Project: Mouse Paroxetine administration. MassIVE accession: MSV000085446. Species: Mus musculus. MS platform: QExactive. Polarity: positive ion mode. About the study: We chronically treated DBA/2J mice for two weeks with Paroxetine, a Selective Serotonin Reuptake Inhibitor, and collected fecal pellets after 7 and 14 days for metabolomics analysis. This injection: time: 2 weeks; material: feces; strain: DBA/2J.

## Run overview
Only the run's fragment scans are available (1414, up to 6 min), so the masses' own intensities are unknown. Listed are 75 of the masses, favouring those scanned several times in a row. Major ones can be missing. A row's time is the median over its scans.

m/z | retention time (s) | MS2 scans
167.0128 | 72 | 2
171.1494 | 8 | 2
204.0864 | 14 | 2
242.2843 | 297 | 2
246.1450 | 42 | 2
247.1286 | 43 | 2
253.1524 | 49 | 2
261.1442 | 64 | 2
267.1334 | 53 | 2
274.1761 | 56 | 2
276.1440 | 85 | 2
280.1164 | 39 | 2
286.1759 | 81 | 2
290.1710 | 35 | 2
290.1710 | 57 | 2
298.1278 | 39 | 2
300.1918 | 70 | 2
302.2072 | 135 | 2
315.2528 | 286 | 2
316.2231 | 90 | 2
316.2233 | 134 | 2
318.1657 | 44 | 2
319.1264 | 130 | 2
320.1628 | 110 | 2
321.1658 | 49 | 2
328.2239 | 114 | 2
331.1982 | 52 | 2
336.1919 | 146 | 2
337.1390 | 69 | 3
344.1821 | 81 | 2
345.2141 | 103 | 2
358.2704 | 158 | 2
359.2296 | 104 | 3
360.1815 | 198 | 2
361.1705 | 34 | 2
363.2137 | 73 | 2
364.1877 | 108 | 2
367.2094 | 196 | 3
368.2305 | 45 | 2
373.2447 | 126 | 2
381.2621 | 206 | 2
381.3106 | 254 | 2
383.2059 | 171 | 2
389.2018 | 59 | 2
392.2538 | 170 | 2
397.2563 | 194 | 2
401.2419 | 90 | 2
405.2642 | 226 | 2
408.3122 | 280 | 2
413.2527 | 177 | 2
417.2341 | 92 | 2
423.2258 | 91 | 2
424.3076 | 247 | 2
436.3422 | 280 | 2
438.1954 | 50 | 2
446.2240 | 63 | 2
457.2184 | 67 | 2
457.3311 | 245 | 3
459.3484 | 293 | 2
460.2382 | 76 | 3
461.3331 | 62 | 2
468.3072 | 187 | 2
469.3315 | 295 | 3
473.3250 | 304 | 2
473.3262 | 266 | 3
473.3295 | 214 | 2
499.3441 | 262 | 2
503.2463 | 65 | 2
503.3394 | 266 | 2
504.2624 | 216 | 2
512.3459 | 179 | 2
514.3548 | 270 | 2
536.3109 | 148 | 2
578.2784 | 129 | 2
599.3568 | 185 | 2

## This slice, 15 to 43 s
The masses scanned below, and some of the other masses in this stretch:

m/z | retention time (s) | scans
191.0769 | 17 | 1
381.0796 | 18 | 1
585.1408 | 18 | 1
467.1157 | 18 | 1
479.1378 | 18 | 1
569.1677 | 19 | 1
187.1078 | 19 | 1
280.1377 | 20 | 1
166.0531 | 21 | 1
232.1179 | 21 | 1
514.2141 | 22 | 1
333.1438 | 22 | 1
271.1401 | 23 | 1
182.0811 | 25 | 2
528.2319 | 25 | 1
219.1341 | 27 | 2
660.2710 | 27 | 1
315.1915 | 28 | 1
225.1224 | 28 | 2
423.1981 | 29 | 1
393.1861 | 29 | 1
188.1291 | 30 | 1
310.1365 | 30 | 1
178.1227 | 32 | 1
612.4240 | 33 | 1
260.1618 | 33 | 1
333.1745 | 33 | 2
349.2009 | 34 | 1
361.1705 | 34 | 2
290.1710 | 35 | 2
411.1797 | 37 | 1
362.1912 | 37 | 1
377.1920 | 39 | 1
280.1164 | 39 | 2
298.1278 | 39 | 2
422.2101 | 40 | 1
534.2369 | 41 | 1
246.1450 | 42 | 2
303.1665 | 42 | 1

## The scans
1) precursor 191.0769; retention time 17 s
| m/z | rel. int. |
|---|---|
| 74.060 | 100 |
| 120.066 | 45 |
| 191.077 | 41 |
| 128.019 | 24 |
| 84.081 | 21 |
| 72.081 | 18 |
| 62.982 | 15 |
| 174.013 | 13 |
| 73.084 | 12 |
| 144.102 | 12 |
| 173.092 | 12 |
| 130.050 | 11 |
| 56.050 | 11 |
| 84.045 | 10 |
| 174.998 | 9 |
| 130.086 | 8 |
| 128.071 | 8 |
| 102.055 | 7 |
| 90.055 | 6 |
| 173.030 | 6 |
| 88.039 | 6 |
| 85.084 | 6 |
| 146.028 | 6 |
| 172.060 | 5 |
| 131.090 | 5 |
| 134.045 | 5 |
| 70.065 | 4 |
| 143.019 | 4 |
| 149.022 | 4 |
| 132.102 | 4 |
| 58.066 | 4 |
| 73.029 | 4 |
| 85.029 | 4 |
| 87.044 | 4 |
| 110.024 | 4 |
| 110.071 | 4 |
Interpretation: By mass alone: 130.050 C5H8NO3+, 90.055 C3H8NO2+, 88.039 C3H6NO2+. Tentative formulas, best first: C5H11N4O4+, score 0.11.

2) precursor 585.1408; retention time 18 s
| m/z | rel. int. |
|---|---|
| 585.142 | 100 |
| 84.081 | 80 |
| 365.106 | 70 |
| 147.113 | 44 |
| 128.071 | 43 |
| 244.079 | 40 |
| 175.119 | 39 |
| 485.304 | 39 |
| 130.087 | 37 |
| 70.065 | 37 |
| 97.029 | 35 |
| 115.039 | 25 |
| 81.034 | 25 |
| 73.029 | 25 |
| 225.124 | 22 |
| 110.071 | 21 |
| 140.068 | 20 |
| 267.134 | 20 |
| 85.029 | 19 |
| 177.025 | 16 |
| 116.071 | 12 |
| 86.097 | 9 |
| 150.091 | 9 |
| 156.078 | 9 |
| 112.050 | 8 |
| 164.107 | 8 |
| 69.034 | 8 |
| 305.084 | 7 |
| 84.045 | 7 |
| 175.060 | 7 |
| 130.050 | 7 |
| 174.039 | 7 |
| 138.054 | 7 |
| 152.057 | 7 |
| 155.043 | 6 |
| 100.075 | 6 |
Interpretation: By mass alone: 147.113 C6H15N2O2+, 130.050 C5H8NO3+, 116.071 C5H10NO2+, 115.039 C5H7O3+, 86.097 C5H12N+, 85.029 C4H5O2+, 84.081 C5H10N+, 84.045 C4H6NO+, 73.029 C3H5O2+, 70.065 C4H8N+.

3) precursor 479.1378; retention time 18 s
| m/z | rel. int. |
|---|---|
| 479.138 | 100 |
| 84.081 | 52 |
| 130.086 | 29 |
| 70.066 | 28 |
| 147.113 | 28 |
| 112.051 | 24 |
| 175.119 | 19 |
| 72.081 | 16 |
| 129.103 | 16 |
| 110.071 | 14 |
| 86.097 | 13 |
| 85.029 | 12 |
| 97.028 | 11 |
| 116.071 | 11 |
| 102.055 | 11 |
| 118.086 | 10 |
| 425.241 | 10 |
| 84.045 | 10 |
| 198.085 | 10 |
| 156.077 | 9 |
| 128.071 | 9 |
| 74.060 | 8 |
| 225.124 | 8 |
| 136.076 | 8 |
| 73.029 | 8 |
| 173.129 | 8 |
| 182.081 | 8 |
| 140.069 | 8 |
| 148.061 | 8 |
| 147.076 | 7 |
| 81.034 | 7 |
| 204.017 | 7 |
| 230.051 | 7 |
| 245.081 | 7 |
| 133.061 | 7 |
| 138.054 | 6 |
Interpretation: By mass alone: 147.113 C6H15N2O2+, 147.076 C5H11N2O3+, 118.086 C5H12NO2+, 116.071 C5H10NO2+, 102.055 C4H8NO2+, 86.097 C5H12N+, 85.029 C4H5O2+, 84.081 C5H10N+, 84.045 C4H6NO+, 74.060 C3H8NO+, 73.029 C3H5O2+, 72.081 C4H10N+, 70.066 C4H8N+.

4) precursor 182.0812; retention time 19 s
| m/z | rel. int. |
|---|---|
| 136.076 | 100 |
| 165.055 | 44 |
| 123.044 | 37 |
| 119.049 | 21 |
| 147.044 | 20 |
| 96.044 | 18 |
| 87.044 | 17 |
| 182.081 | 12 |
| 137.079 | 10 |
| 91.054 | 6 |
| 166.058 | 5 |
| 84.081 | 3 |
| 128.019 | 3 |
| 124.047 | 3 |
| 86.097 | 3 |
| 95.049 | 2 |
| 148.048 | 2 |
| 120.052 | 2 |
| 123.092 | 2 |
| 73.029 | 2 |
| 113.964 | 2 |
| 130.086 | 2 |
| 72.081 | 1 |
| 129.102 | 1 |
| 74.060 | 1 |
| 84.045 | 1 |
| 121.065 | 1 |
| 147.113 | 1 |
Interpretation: Putatively Tyrosine (C9H11NO3, [M+H]+): NC(Cc1ccc(O)cc1)C(=O)O.
Fragment ions: 91.054 = C7H7+; 95.049 = C6H7O+; 119.049 = C8H7O+; 121.065 = C8H9O+; 123.044 = C7H7O2+; 136.076 = C8H10NO+; 147.044 = C9H7O2+; 165.055 = C9H9O3+; 182.081 = precursor

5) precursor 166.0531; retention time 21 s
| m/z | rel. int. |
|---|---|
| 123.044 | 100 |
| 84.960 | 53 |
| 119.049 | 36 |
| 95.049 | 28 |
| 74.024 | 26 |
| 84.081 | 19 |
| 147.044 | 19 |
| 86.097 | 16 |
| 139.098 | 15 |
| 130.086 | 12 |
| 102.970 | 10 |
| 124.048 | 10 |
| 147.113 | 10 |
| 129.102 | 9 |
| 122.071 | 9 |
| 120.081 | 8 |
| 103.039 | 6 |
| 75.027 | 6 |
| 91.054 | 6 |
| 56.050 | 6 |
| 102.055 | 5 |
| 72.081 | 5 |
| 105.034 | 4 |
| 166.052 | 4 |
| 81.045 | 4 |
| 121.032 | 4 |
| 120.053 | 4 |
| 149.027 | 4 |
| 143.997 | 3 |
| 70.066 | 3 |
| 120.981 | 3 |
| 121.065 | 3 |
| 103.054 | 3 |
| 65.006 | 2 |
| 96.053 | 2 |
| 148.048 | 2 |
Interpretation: Ion formula probably C5H12NO3S+. Much of the strong signal is not assigned to this ion.

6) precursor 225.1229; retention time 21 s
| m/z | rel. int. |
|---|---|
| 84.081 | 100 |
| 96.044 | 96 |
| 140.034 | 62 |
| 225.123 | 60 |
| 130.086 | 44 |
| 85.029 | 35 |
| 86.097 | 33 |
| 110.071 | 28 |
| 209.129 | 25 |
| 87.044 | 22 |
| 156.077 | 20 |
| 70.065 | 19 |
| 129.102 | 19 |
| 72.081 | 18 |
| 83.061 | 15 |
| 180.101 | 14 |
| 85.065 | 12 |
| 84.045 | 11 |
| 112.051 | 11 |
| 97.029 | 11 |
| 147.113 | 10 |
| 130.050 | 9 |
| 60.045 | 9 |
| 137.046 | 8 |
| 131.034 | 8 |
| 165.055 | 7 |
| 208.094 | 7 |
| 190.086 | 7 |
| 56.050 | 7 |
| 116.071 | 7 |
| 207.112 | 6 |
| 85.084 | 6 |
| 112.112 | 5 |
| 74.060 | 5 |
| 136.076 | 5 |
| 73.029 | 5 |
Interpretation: Ion formula C11H17N2O3+; adduct and structure open.
Fragment ions: 56.050 = C3H6N+; 60.045 = C2H6NO+; 70.065 = C4H8N+; 72.081 = C4H10N+; 73.029 = C3H5O2+; 74.060 = C3H8NO+; 83.061 = C4H7N2+; 84.045 = C4H6NO+; 84.081 = C5H10N+; 85.029 = C4H5O2+; 85.065 = C5H9O+; 86.097 = C5H12N+; 87.044 = C4H7O2+; 96.044 = C5H6NO+; 97.029 = C5H5O2+; 112.112 = C7H14N+; 116.071 = C5H10NO2+; 129.102 = C6H13N2O+; 130.050 = C5H8NO3+; 130.086 = C6H12NO2+; 136.076 = C8H10NO+; 140.034 = C6H6NO3+; 165.055 = C9H9O3+; 190.086 = C11H12NO2+; 207.112 = C11H15N2O2+; 225.123 = precursor

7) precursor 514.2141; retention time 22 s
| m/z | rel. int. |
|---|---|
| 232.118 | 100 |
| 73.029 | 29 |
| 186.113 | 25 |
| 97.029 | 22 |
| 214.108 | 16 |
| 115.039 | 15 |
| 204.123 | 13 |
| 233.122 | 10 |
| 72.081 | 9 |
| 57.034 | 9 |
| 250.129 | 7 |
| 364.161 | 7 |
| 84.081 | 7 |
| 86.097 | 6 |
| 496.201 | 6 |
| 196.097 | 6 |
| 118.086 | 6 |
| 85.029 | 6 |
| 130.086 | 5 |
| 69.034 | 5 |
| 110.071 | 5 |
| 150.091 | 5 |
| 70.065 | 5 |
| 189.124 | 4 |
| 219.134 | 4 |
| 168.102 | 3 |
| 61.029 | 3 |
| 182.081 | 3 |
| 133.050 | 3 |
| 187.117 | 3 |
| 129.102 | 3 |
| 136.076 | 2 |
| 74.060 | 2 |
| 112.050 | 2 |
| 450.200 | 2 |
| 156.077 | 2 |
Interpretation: Tentative formulas, best first: C20H36NO14+, score 0.78. Top candidate: [M+H]+ of C20H35NO14. If C20H36NO14+: assigned ions: 496.201 C20H34NO13+, 364.161 C15H26NO9+, 250.129 C10H20NO6+, 232.118 C10H18NO5+, 214.108 C10H16NO4+, 204.123 C9H18NO4+, 196.097 C10H14NO3+, 186.113 C9H16NO3+, 150.091 C9H12NO+, 130.086 C6H12NO2+, 118.086 C5H12NO2+, 115.039 C5H7O3+, 97.029 C5H5O2+, 86.097 C5H12N+, 85.029 C4H5O2+, 84.081 C5H10N+, 73.029 C3H5O2+, 72.081 C4H10N+, 70.065 C4H8N+, 69.034 C4H5O+, 57.034 C3H5O+.

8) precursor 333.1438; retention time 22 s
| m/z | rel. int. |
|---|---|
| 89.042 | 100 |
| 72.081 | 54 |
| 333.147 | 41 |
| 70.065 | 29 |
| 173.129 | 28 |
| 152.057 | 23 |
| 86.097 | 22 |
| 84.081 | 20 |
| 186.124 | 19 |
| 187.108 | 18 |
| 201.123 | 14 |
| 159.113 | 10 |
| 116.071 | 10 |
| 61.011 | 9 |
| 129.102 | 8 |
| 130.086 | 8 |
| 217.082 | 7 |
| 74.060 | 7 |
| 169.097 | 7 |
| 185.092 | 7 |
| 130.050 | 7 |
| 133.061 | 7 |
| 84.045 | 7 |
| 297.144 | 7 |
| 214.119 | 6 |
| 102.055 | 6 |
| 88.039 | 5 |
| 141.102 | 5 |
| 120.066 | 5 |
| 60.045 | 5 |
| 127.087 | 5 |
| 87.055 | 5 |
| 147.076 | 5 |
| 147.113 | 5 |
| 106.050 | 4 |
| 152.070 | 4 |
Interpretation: By mass alone: 130.050 C5H8NO3+, 116.071 C5H10NO2+, 102.055 C4H8NO2+, 88.039 C3H6NO2+, 87.055 C3H7N2O+, 86.097 C5H12N+, 84.081 C5H10N+, 84.045 C4H6NO+, 74.060 C3H8NO+, 72.081 C4H10N+, 70.065 C4H8N+, 60.045 C2H6NO+.

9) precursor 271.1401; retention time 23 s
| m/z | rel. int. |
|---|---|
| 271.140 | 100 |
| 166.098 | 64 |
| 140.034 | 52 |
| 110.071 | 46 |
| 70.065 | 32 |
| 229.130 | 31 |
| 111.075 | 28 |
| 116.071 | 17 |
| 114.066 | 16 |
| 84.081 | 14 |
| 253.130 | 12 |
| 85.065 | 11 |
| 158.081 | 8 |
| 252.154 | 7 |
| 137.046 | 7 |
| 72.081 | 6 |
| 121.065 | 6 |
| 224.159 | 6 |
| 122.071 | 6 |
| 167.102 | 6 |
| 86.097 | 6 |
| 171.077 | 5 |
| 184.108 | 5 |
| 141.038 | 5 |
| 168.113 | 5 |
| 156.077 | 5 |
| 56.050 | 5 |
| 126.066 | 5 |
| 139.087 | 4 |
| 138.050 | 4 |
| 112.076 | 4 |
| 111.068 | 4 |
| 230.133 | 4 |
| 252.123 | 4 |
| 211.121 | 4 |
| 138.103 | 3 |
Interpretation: [M+H]+ of C11H18N4O4; best candidate, uncertain: CC(=O)NC(CCCNc1nc(O)c(C)[nH]1)C(=O)O.
Fragment ions: 56.050 = C3H6N+; 70.065 = C4H8N+; 72.081 = C4H10N+; 84.081 = C5H10N+; 85.065 = C5H9O+; 86.097 = C5H12N+; 110.071 = C5H8N3+; 114.066 = C4H8N3O+; 116.071 = C5H10NO2+; 121.065 = C8H9O+; 122.071 = C6H8N3+; 126.066 = C5H8N3O+; 137.046 = C5H5N4O+; 138.103 = C7H12N3+; 139.087 = C7H11N2O+; 140.034 = C6H6NO3+; 156.077 = C6H10N3O2+; 158.081 = C7H12NO3+; 166.098 = C8H12N3O+; 168.113 = C8H14N3O+; 171.077 = C7H11N2O3+; 184.108 = C8H14N3O2+; 229.130 = C9H17N4O3+; 253.130 = C11H17N4O3+; 271.140 = precursor
Chance of each structure for C11H18N4O4 [M+H]+: 0.65 CC(=O)NC(CCCNc1nc(O)c(C)[nH]1)C(=O)O; 0.35 not listed

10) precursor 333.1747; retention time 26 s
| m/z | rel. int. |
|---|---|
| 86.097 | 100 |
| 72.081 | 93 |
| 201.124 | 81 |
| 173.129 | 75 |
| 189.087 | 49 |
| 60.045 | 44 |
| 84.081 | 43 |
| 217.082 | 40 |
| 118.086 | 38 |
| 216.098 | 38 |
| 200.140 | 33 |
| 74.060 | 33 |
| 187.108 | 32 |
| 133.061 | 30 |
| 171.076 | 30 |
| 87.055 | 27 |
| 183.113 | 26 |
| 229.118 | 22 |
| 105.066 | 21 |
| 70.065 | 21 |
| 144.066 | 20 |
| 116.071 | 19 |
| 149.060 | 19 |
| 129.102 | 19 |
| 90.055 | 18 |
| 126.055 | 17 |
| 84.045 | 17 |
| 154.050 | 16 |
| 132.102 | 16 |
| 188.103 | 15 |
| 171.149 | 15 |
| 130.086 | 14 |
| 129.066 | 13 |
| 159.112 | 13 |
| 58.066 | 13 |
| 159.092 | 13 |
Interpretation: Likely formula C13H24N4O6 ([M+H]+, ion C13H25N4O6+).
Fragment ions: 58.066 = C3H8N+; 60.045 = C2H6NO+; 70.065 = C4H8N+; 72.081 = C4H10N+; 74.060 = C3H8NO+; 84.045 = C4H6NO+; 84.081 = C5H10N+; 86.097 = C5H12N+; 87.055 = C3H7N2O+; 90.055 = C3H8NO2+; 105.066 = C3H9N2O2+; 116.071 = C5H10NO2+; 118.086 = C5H12NO2+; 126.055 = C6H8NO2+; 129.066 = C5H9N2O2+; 129.102 = C6H13N2O+; 130.086 = C6H12NO2+; 132.102 = C6H14NO2+; 133.061 = C4H9N2O3+; 144.066 = C6H10NO3+; 149.060 = C9H9O2+; 154.050 = C7H8NO3+; 159.092 = C10H11N2+; 159.112 = C7H15N2O2+; 171.076 = C7H11N2O3+; 171.149 = C9H19N2O+; 173.129 = C8H17N2O2+; 183.113 = C9H15N2O2+; 187.108 = C8H15N2O3+; 188.103 = C7H14N3O3+; 189.087 = C7H13N2O4+; 200.140 = C9H18N3O2+; 201.124 = C9H17N2O3+; 216.098 = C8H14N3O4+; 217.082 = C8H13N2O5+; 229.118 = C10H17N2O4+

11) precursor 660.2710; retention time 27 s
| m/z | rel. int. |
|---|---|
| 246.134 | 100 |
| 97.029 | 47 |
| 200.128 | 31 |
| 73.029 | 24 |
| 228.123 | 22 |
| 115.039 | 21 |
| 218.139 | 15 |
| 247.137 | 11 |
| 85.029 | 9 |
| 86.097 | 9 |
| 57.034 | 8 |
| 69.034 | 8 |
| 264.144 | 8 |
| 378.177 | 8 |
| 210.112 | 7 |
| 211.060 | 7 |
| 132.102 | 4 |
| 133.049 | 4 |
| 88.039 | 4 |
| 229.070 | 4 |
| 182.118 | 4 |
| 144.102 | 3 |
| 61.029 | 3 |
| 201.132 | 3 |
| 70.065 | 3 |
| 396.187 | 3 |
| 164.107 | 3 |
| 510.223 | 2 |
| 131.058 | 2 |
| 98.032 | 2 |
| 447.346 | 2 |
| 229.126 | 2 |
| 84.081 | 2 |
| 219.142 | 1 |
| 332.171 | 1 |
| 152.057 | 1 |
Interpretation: Tentative formulas, best first: C26H46NO18+, score 0.53. If C26H46NO18+: fragments: 378.177 C16H28NO9+, 264.144 C11H22NO6+, 246.134 C11H20NO5+, 228.123 C11H18NO4+, 218.139 C10H20NO4+, 211.060 C10H11O5+, 210.112 C11H16NO3+, 200.128 C10H18NO3+, 115.039 C5H7O3+, 97.029 C5H5O2+, 85.029 C4H5O2+, 73.029 C3H5O2+, 69.034 C4H5O+, 57.034 C3H5O+.

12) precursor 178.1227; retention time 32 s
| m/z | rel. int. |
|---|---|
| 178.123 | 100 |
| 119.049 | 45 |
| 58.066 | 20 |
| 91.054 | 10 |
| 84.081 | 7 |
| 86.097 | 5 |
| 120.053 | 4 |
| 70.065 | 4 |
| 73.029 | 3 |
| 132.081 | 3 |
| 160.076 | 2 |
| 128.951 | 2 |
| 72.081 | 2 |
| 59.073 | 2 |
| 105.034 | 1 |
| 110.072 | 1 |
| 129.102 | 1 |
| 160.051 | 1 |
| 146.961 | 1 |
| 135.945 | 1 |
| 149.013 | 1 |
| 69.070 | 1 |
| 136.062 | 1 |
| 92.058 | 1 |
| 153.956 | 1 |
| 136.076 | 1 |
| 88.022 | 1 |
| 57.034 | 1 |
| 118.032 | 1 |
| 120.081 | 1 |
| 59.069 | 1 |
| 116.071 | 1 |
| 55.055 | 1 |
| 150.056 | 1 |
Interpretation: Ion formula C11H16NO+; adduct and structure open.
Fragment ions: 58.066 = C3H8N+; 70.065 = C4H8N+; 84.081 = C5H10N+; 86.097 = C5H12N+; 91.054 = C7H7+; 119.049 = C8H7O+; 132.081 = C9H10N+; 178.123 = precursor
Chance of each structure for C11H16NO [M]+: 0.38 (2-formylphenyl)methyl-trimethylazanium, C[N+](C)(C)Cc1ccccc1C=O; 0.18 (3-formylphenyl)methyl-trimethylazanium, C[N+](C)(C)Cc1cccc(C=O)c1; 0.08 trimethyl(phenacyl)azanium, C[N+](C)(C)CC(=O)c1ccccc1; 0.05 (4-formylphenyl)methyl-trimethylazanium, C[N+](C)(C)Cc1ccc(C=O)cc1; 0.31 not listed

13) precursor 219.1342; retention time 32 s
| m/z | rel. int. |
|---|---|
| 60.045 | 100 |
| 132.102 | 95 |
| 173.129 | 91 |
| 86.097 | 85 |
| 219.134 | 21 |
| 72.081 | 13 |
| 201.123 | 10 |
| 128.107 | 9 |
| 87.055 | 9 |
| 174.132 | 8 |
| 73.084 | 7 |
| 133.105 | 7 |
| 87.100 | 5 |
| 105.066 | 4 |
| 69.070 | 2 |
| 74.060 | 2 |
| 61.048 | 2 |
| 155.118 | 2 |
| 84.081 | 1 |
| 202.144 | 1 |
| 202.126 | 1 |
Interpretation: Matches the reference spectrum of Serylleucine. Formula C9H18N2O4, ion [M+H]+, structure CC(C)CC(NC(=O)C(N)CO)C(=O)O. Alternative with the same formula: Ser-Ile (CCC(C)C(NC(=O)C(N)CO)C(=O)O).
Fragment ions: 60.045 = C2H6NO+; 69.070 = C5H9+; 72.081 = C4H10N+; 74.060 = C3H8NO+; 84.081 = C5H10N+; 86.097 = C5H12N+; 87.055 = C3H7N2O+; 105.066 = C3H9N2O2+; 128.107 = C7H14NO+; 132.102 = C6H14NO2+; 155.118 = C8H15N2O+; 173.129 = C8H17N2O2+; 201.123 = C9H17N2O3+; 219.134 = precursor

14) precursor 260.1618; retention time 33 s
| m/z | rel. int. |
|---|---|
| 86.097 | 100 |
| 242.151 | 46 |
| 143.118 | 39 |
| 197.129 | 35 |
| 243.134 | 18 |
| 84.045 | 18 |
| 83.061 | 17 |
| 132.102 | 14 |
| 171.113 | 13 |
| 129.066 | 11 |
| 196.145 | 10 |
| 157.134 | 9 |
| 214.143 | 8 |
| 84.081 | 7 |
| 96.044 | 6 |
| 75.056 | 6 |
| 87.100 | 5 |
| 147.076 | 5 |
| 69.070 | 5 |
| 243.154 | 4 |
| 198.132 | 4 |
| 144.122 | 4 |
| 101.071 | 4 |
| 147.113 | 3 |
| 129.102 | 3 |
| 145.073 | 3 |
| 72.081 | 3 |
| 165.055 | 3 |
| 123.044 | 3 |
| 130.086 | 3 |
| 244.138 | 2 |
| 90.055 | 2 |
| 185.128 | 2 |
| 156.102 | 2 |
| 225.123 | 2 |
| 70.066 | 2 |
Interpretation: Likely formula C11H21N3O4 ([M+H]+, ion C11H22N3O4+).
Fragment ions: 69.070 = C5H9+; 75.056 = C2H7N2O+; 83.061 = C4H7N2+; 84.045 = C4H6NO+; 84.081 = C5H10N+; 86.097 = C5H12N+; 96.044 = C5H6NO+; 129.066 = C5H9N2O2+; 132.102 = C6H14NO2+; 143.118 = C7H15N2O+; 147.076 = C5H11N2O3+; 157.134 = C8H17N2O+; 171.113 = C8H15N2O2+; 196.145 = C10H18N3O+; 197.129 = C10H17N2O2+; 242.151 = C11H20N3O3+; 243.134 = C11H19N2O4+
Chance of each structure for C11H21N3O4 [M+H]+: 0.10 Gln-Ile, CCC(C)C(NC(=O)C(N)CCC(N)=O)C(=O)O; 0.06 Gln-Leu, CC(C)CC(NC(=O)C(N)CCC(N)=O)C(=O)O; 0.84 not listed

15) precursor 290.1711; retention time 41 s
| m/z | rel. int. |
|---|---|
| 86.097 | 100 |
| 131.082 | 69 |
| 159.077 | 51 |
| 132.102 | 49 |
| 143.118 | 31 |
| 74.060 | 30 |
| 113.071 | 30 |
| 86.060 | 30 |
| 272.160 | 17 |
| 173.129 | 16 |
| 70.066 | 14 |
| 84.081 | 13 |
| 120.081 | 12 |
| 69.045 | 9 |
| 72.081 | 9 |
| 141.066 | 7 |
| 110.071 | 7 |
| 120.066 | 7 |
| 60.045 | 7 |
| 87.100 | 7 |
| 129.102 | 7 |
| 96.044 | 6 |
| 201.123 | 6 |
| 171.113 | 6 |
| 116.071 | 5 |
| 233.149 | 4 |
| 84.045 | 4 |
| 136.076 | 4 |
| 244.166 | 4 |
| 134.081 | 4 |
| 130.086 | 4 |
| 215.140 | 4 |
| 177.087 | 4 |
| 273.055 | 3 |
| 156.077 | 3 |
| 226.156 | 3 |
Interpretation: Likely formula C12H23N3O5 ([M+H]+, ion C12H24N3O5+). Likely class: Carboxylic acids and derivatives.
Fragment ions: 60.045 = C2H6NO+; 69.045 = C3H5N2+; 70.066 = C4H8N+; 72.081 = C4H10N+; 74.060 = C3H8NO+; 84.045 = C4H6NO+; 84.081 = C5H10N+; 86.060 = C4H8NO+; 86.097 = C5H12N+; 96.044 = C5H6NO+; 110.071 = C5H8N3+; 113.071 = C5H9N2O+; 116.071 = C5H10NO2+; 129.102 = C6H13N2O+; 131.082 = C5H11N2O2+; 132.102 = C6H14NO2+; 136.076 = C8H10NO+; 141.066 = C6H9N2O2+; 143.118 = C7H15N2O+; 159.077 = C6H11N2O3+; 171.113 = C8H15N2O2+; 173.129 = C8H17N2O2+; 201.123 = C9H17N2O3+; 233.149 = C10H21N2O4+; 244.166 = C11H22N3O3+; 272.160 = C12H22N3O4+
Chance of each structure for C12H23N3O5 [M+H]+: 0.29 Thr-Gly-Leu, CC(C)CC(NC(=O)CNC(=O)C(N)C(C)O)C(=O)O; 0.13 Thr-Gly-Ile, CCC(C)C(NC(=O)CNC(=O)C(N)C(C)O)C(=O)O; 0.58 not listed

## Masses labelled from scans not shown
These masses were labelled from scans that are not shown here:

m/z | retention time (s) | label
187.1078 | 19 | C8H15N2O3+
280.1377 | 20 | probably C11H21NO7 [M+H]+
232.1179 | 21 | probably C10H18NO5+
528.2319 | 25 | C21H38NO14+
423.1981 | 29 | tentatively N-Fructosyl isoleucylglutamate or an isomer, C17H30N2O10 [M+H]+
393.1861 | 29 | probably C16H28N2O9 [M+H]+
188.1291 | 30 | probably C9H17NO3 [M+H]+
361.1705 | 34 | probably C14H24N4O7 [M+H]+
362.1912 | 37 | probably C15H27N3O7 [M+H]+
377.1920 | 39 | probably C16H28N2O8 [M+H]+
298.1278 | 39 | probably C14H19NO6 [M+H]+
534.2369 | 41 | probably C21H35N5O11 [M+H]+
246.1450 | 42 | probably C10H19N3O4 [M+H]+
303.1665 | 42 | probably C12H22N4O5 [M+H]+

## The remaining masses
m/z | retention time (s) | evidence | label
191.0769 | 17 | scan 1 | unlabelled
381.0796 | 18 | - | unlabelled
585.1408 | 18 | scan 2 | unlabelled
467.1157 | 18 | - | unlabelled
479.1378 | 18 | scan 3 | unlabelled
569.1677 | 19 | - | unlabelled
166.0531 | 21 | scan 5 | tentatively C5H12NO3S+ (the spectrum may be mixed)
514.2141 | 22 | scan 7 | unlabelled
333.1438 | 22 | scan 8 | unlabelled
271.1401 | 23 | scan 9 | tentatively CC(=O)NC(CCCNc1nc(O)c(C)[nH]1)C(=O)O, C11H18N4O4 [M+H]+
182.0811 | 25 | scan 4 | putatively Tyrosine, C9H11NO3 [M+H]+
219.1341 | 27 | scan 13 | putatively Serylleucine or an isomer, C9H18N2O4 [M+H]+
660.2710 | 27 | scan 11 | unlabelled
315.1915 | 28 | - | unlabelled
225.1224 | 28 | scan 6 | C11H17N2O3+
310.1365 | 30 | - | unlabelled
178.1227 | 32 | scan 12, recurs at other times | C11H16NO+ (perhaps background, or a peak's tail)
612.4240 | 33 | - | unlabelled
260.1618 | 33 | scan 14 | probably C11H21N3O4 [M+H]+
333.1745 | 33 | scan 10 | probably C13H24N4O6 [M+H]+
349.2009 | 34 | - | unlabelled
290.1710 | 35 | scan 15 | probably C12H23N3O5 [M+H]+
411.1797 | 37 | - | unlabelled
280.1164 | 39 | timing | probably [M+H-H2O]+ of the molecule that gives 298.1278 (C14H19NO6)
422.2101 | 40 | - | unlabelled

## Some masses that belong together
- At 39 s, 2 masses probably come from one molecule, C14H19NO6: 298.1278 [M+H]+ and 280.1164 [M+H-H2O]+.